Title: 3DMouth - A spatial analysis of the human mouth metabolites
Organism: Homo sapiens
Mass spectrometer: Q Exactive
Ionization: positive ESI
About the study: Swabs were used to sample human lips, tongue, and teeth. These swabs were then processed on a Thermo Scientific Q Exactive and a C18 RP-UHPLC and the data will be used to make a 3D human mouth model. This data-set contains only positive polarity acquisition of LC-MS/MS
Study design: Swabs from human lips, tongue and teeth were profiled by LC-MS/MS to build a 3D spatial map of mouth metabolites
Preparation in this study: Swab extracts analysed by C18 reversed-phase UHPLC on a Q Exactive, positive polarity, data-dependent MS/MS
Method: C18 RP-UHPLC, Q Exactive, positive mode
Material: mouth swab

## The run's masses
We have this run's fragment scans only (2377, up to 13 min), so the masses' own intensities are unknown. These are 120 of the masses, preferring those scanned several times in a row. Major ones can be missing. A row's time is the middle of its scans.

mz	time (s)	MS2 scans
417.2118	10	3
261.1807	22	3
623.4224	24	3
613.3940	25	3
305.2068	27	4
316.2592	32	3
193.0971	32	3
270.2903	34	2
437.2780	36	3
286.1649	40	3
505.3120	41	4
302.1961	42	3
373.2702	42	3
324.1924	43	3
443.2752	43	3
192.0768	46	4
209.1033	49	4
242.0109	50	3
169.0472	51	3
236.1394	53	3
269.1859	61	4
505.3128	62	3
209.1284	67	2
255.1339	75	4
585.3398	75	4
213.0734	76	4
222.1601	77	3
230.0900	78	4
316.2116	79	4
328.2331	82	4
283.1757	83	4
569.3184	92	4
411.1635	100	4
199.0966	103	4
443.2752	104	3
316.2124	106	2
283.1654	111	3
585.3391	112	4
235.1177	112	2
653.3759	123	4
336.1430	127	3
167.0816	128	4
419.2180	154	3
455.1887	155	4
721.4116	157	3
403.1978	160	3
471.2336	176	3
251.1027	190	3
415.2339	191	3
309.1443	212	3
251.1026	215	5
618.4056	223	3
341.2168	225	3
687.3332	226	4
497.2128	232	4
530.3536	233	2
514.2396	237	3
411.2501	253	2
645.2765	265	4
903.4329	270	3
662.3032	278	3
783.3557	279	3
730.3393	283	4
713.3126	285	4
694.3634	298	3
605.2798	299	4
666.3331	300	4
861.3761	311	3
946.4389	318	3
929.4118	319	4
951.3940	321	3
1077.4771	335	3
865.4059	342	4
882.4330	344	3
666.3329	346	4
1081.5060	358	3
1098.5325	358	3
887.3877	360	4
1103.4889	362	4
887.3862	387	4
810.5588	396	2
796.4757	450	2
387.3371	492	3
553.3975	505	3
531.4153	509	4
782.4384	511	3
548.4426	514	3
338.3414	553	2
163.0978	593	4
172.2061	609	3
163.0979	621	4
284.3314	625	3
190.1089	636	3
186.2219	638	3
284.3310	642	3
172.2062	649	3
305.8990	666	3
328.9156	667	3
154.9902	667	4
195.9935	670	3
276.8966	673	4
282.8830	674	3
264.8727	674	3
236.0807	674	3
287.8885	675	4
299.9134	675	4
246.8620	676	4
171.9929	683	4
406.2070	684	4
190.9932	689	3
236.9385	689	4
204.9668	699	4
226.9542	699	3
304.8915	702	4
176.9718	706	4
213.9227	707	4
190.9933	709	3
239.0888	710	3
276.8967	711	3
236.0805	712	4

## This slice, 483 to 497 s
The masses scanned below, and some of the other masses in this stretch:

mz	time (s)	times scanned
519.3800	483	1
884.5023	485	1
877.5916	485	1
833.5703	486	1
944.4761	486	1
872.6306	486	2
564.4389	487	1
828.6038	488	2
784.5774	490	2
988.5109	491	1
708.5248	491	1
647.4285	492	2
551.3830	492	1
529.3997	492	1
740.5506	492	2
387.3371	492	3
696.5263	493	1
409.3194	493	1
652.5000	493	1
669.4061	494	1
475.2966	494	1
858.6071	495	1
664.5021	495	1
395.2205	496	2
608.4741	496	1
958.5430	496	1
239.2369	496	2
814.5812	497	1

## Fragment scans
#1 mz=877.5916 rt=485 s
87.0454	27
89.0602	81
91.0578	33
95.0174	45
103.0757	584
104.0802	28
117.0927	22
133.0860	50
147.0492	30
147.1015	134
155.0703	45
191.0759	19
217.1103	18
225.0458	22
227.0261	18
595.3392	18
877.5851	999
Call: Likely formula C44H86O15 ([M+Na]+, ion C44H86NaO15+). This ion alone may not settle the call.
Assigned peaks:
  877.5851 precursor
  147.1015 C7H15O3+
  133.0860 C6H13O3+
  103.0757 C5H11O2+
  89.0602 C4H9O2+
  87.0454 C4H7O2+

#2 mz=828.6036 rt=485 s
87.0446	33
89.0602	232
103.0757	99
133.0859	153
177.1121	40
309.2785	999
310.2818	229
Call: [M+NH4]+ of C42H82O14; a weak lead is CCCCCCCCC=CCCCCCCCC(=O)OCCOCCOCCOCCOCCOCCOCCOCCOCCOCCOCCOCCO or something close to it.
Assigned peaks:
  309.2785 C20H37O2+
  177.1121 C8H17O4+
  133.0859 C6H13O3+
  103.0757 C5H11O2+
  89.0602 C4H9O2+

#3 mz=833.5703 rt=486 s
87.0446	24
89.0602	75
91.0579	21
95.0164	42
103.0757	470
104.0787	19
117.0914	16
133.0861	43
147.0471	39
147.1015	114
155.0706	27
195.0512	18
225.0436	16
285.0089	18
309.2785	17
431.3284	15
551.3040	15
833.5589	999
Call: [M+Na]+ of C42H82O14; a weak lead is CCCCCCCCC=CCCCCCCCC(=O)OCCOCCOCCOCCOCCOCCOCCOCCOCCOCCOCCOCCO or something close to it. This ion alone may not settle the call.
Assigned peaks:
  833.5589 precursor
  147.1015 C7H15O3+
  133.0861 C6H13O3+
  103.0757 C5H11O2+
  89.0602 C4H9O2+
  87.0446 C4H7O2+

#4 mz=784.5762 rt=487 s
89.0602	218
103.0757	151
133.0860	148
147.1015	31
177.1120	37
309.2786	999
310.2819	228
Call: Likely formula C40H78O13 ([M+NH4]+, ion C40H82NO13+).
Structure candidates for C40H78O13 [M+NH4]+, most likely first:
  CCCCCCCCC=CCCCCCCCC(=O)OCCOCCOCCOCCOCCOCCOCCOCCOCCOCCOCCO (in silico), p=0.11
  something else, p=0.89
Assigned peaks:
  309.2786 C20H37O2+
  133.0860 C6H13O3+
  103.0757 C5H11O2+
  89.0602 C4H9O2+

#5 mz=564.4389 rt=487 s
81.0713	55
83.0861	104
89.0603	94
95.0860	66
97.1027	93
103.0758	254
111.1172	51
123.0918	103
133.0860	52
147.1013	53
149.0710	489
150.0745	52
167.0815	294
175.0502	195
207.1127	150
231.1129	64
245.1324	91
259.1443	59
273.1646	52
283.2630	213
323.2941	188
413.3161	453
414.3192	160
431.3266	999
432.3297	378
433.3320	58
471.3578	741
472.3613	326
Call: Best ion formula, uncertain: C32H58N3O5+. This ion alone may not settle the call.
Assigned peaks:
  471.3578 C29H47N2O3+
  431.3266 C26H43N2O3+
  323.2941 C21H39O2+
  283.2630 C18H35O2+
  273.1646 C21H21+
  259.1443 C15H19N2O2+
  245.1324 C19H17+
  231.1129 C13H15N2O2+
  207.1127 C11H15N2O2+
  175.0502 C9H7N2O2+
  167.0815 C8H11N2O2+
  149.0710 C8H9N2O+
  147.1013 C7H15O3+
  123.0918 C7H11N2+
  111.1172 C8H15+
  103.0758 C5H11O2+
  97.1027 C7H13+
  95.0860 C7H11+
  83.0861 C6H11+
  81.0713 C6H9+

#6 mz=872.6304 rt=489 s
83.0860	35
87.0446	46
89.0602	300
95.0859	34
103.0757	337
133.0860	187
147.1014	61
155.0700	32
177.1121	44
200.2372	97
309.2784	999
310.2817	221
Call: Comes out with scan 1, and the two masses fit one molecule, C44H86O15, as [M+Na]+ there and [M+NH4]+ here. The ion is then C44H90NO15+.
Structure candidates for C44H86O15 [M+NH4]+, most likely first:
  CCCCCCCCC=CCCCCCCCC(=O)OCCOCCOCCOCCOCCOCCOCCOCCOCCOCCOCCOCCOCCO (in silico), p=0.21
  something else, p=0.79
Assigned peaks:
  309.2784 C20H37O2+
  200.2372 C13H30N+
  177.1121 C8H17O4+
  147.1014 C7H15O3+
  133.0860 C6H13O3+
  103.0757 C5H11O2+
  89.0602 C4H9O2+
  87.0446 C4H7O2+

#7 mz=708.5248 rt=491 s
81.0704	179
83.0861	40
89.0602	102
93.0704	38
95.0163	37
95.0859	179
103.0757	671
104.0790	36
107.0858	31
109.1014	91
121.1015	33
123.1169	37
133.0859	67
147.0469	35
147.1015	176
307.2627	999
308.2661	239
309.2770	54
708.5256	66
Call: Likely formula C37H70O11 ([M+NH4]+, ion C37H74NO11+).
Structure candidates for C37H70O11 [M+NH4]+, most likely first:
  CCCCCC=CCC=CCCCCCCCC(=O)OCCOCCOCCOCCOCCOCCOCCOCCOCCOC (in silico), p=0.14
  something else, p=0.86
Assigned peaks:
  708.5256 precursor
  307.2627 C20H35O2+
  147.1015 C7H15O3+
  109.1014 C8H13+
  103.0757 C5H11O2+
  95.0859 C7H11+
  83.0861 C6H11+
  81.0704 C6H9+

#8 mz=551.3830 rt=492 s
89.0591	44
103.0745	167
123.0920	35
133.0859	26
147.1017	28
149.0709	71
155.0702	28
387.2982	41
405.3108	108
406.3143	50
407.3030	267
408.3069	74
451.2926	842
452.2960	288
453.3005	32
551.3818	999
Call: Best ion formula, uncertain: C32H52N2NaO4+. This ion alone may not settle the call.
Assigned peaks:
  551.3818 precursor
  451.2926 C26H40N2NaO3+
  407.3030 C25H40N2NaO+
  387.2982 C22H40N2NaO2+
  149.0709 C8H9N2O+
  123.0920 C7H11N2+
  103.0745 C5H11O2+

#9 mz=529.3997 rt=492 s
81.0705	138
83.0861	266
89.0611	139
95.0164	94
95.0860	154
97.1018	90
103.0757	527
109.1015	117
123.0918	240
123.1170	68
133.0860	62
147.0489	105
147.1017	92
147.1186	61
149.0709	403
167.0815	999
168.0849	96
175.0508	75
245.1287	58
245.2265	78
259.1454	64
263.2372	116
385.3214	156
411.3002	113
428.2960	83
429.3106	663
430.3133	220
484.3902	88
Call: Best ion formula, uncertain: C32H53N2O4+.
Assigned peaks:
  429.3106 C26H41N2O3+
  411.3002 C26H39N2O2+
  385.3214 C25H41N2O+
  263.2372 C18H31O+
  259.1454 C15H19N2O2+
  245.2265 C18H29+
  245.1287 C14H17N2O2+
  175.0508 C9H7N2O2+
  167.0815 C8H11N2O2+
  149.0709 C8H9N2O+
  147.1186 C11H15+
  147.1017 C7H15O3+
  123.1170 C9H15+
  123.0918 C7H11N2+
  109.1015 C8H13+
  103.0757 C5H11O2+
  97.1018 C7H13+
  95.0860 C7H11+
  83.0861 C6H11+
  81.0705 C6H9+

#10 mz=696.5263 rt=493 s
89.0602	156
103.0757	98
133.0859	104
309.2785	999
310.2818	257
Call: [M+NH4]+ of C36H70O11; a weak lead is CCCCCCCCC=CCCCCCCCC(=O)OCCOCCOCCOCCOCCOCCOCCOCCOCCO or something close to it.
Assigned peaks:
  309.2785 C20H37O2+
  133.0859 C6H13O3+
  103.0757 C5H11O2+
  89.0602 C4H9O2+

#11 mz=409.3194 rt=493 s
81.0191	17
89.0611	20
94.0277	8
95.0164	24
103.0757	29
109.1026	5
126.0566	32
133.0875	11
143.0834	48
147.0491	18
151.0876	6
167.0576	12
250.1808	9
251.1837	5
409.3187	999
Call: Composition C25H42N2NaO+; not identified further. This ion alone may not settle the call.

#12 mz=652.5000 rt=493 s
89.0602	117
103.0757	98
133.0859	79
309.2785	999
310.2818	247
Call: [M+NH4]+ of C34H66O10; a weak lead is CCCCCCCCC=CCCCCCCCC(=O)OCCOCCOCCOCCOCCOCCOCCOCCO or something close to it.
Assigned peaks:
  309.2785 C20H37O2+
  103.0757 C5H11O2+

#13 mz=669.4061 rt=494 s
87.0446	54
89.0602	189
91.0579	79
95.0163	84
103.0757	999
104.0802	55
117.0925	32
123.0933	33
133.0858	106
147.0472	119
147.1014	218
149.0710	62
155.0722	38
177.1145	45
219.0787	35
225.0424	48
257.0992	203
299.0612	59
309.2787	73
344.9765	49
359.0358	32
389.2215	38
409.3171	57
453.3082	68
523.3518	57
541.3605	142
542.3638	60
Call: Small ions: 89.0602 C4H9O2+, 87.0446 C4H7O2+.

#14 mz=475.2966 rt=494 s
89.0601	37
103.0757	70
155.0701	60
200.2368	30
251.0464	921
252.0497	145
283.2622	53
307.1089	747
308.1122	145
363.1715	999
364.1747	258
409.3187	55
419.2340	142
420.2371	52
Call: Tentatively bis(2,4-ditert-butylphenyl) hydrogen phosphate, CC(C)(C)c1ccc(OP(=O)(O)Oc2ccc(C(C)(C)C)cc2C(C)(C)C)c(C(C)(C)C)c1 (C28H43O4P, [M+H]+).
Structure candidates for C28H43O4P [M+H]+, most likely first:
  bis(2,4-ditert-butylphenyl) hydrogen phosphate, CC(C)(C)c1ccc(OP(=O)(O)Oc2ccc(C(C)(C)C)cc2C(C)(C)C)c(C(C)(C)C)c1, p=0.56
  something else, p=0.44
Assigned peaks:
  419.2340 C24H36O4P+ (loss of C4H8)
  363.1715 C20H28O4P+
  307.1089 C16H20O4P+
  251.0464 C12H12O4P+

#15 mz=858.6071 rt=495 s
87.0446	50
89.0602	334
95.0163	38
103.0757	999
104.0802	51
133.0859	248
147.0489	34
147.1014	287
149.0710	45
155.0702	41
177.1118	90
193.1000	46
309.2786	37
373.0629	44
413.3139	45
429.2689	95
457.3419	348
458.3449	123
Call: Small ions: 89.0602 C4H9O2+, 87.0446 C4H7O2+.

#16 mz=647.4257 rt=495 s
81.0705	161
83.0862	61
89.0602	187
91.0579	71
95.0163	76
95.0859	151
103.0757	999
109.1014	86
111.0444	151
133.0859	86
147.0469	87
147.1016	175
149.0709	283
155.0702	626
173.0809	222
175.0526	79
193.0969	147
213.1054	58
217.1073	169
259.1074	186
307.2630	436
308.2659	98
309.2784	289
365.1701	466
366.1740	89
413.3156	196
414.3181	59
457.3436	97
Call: Small ions: 109.1014 C8H13+, 95.0859 C7H11+, 89.0602 C4H9O2+, 83.0862 C6H11+, 81.0705 C6H9+.

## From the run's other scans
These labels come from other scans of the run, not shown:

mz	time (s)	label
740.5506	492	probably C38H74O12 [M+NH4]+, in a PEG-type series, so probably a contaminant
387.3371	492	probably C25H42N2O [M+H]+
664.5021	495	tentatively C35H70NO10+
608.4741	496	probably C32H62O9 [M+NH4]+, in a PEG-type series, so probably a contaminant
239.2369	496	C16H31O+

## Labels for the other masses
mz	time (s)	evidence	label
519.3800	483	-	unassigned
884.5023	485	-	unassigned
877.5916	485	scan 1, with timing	probably [M+Na]+ of the molecule that gives 872.6306 (C44H86O15), in a PEG-type series, so probably a contaminant
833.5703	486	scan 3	tentatively CCCCCCCCC=CCCCCCCCC(=O)OCCOCCOCCOCCOCCOCCOCCOCCOCCOCCOCCOCCO or an isomer, C42H82O14 [M+Na]+, usually a lab contaminant
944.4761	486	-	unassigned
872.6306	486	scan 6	probably C44H86O15 [M+NH4]+, in a PEG-type series, so probably a contaminant
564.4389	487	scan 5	tentatively C32H58N3O5+
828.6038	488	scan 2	tentatively CCCCCCCCC=CCCCCCCCC(=O)OCCOCCOCCOCCOCCOCCOCCOCCOCCOCCOCCOCCO or an isomer, C42H82O14 [M+NH4]+, usually a lab contaminant
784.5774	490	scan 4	probably C40H78O13 [M+NH4]+, in a PEG-type series, so probably a contaminant
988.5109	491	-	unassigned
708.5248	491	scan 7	probably C37H70O11 [M+NH4]+
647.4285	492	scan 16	unassigned
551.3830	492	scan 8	tentatively C32H52N2NaO4+
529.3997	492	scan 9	tentatively C32H53N2O4+
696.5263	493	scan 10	tentatively CCCCCCCCC=CCCCCCCCC(=O)OCCOCCOCCOCCOCCOCCOCCOCCOCCO or an isomer, C36H70O11 [M+NH4]+, usually a lab contaminant
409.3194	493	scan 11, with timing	probably [M+Na]+ of the molecule that gives 387.3371 (C25H42N2O)
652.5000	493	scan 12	tentatively CCCCCCCCC=CCCCCCCCC(=O)OCCOCCOCCOCCOCCOCCOCCOCCO or an isomer, C34H66O10 [M+NH4]+, usually a lab contaminant
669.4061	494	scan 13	unassigned
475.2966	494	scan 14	tentatively bis(2,4-ditert-butylphenyl) hydrogen phosphate, C28H43O4P [M+H]+, usually a lab contaminant
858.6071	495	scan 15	unassigned
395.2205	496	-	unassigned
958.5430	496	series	probably a PEG-type polymer or detergent, one of a series with steps of C2H4O
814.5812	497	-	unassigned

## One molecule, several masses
- At 486 s, 2 masses probably come from one molecule, C44H86O15, in a PEG-type series, so probably a contaminant: 872.6306 [M+NH4]+ and 877.5916 [M+Na]+.
- At 492 s, 2 masses probably come from one molecule, C25H42N2O: 387.3371 [M+H]+ and 409.3194 [M+Na]+.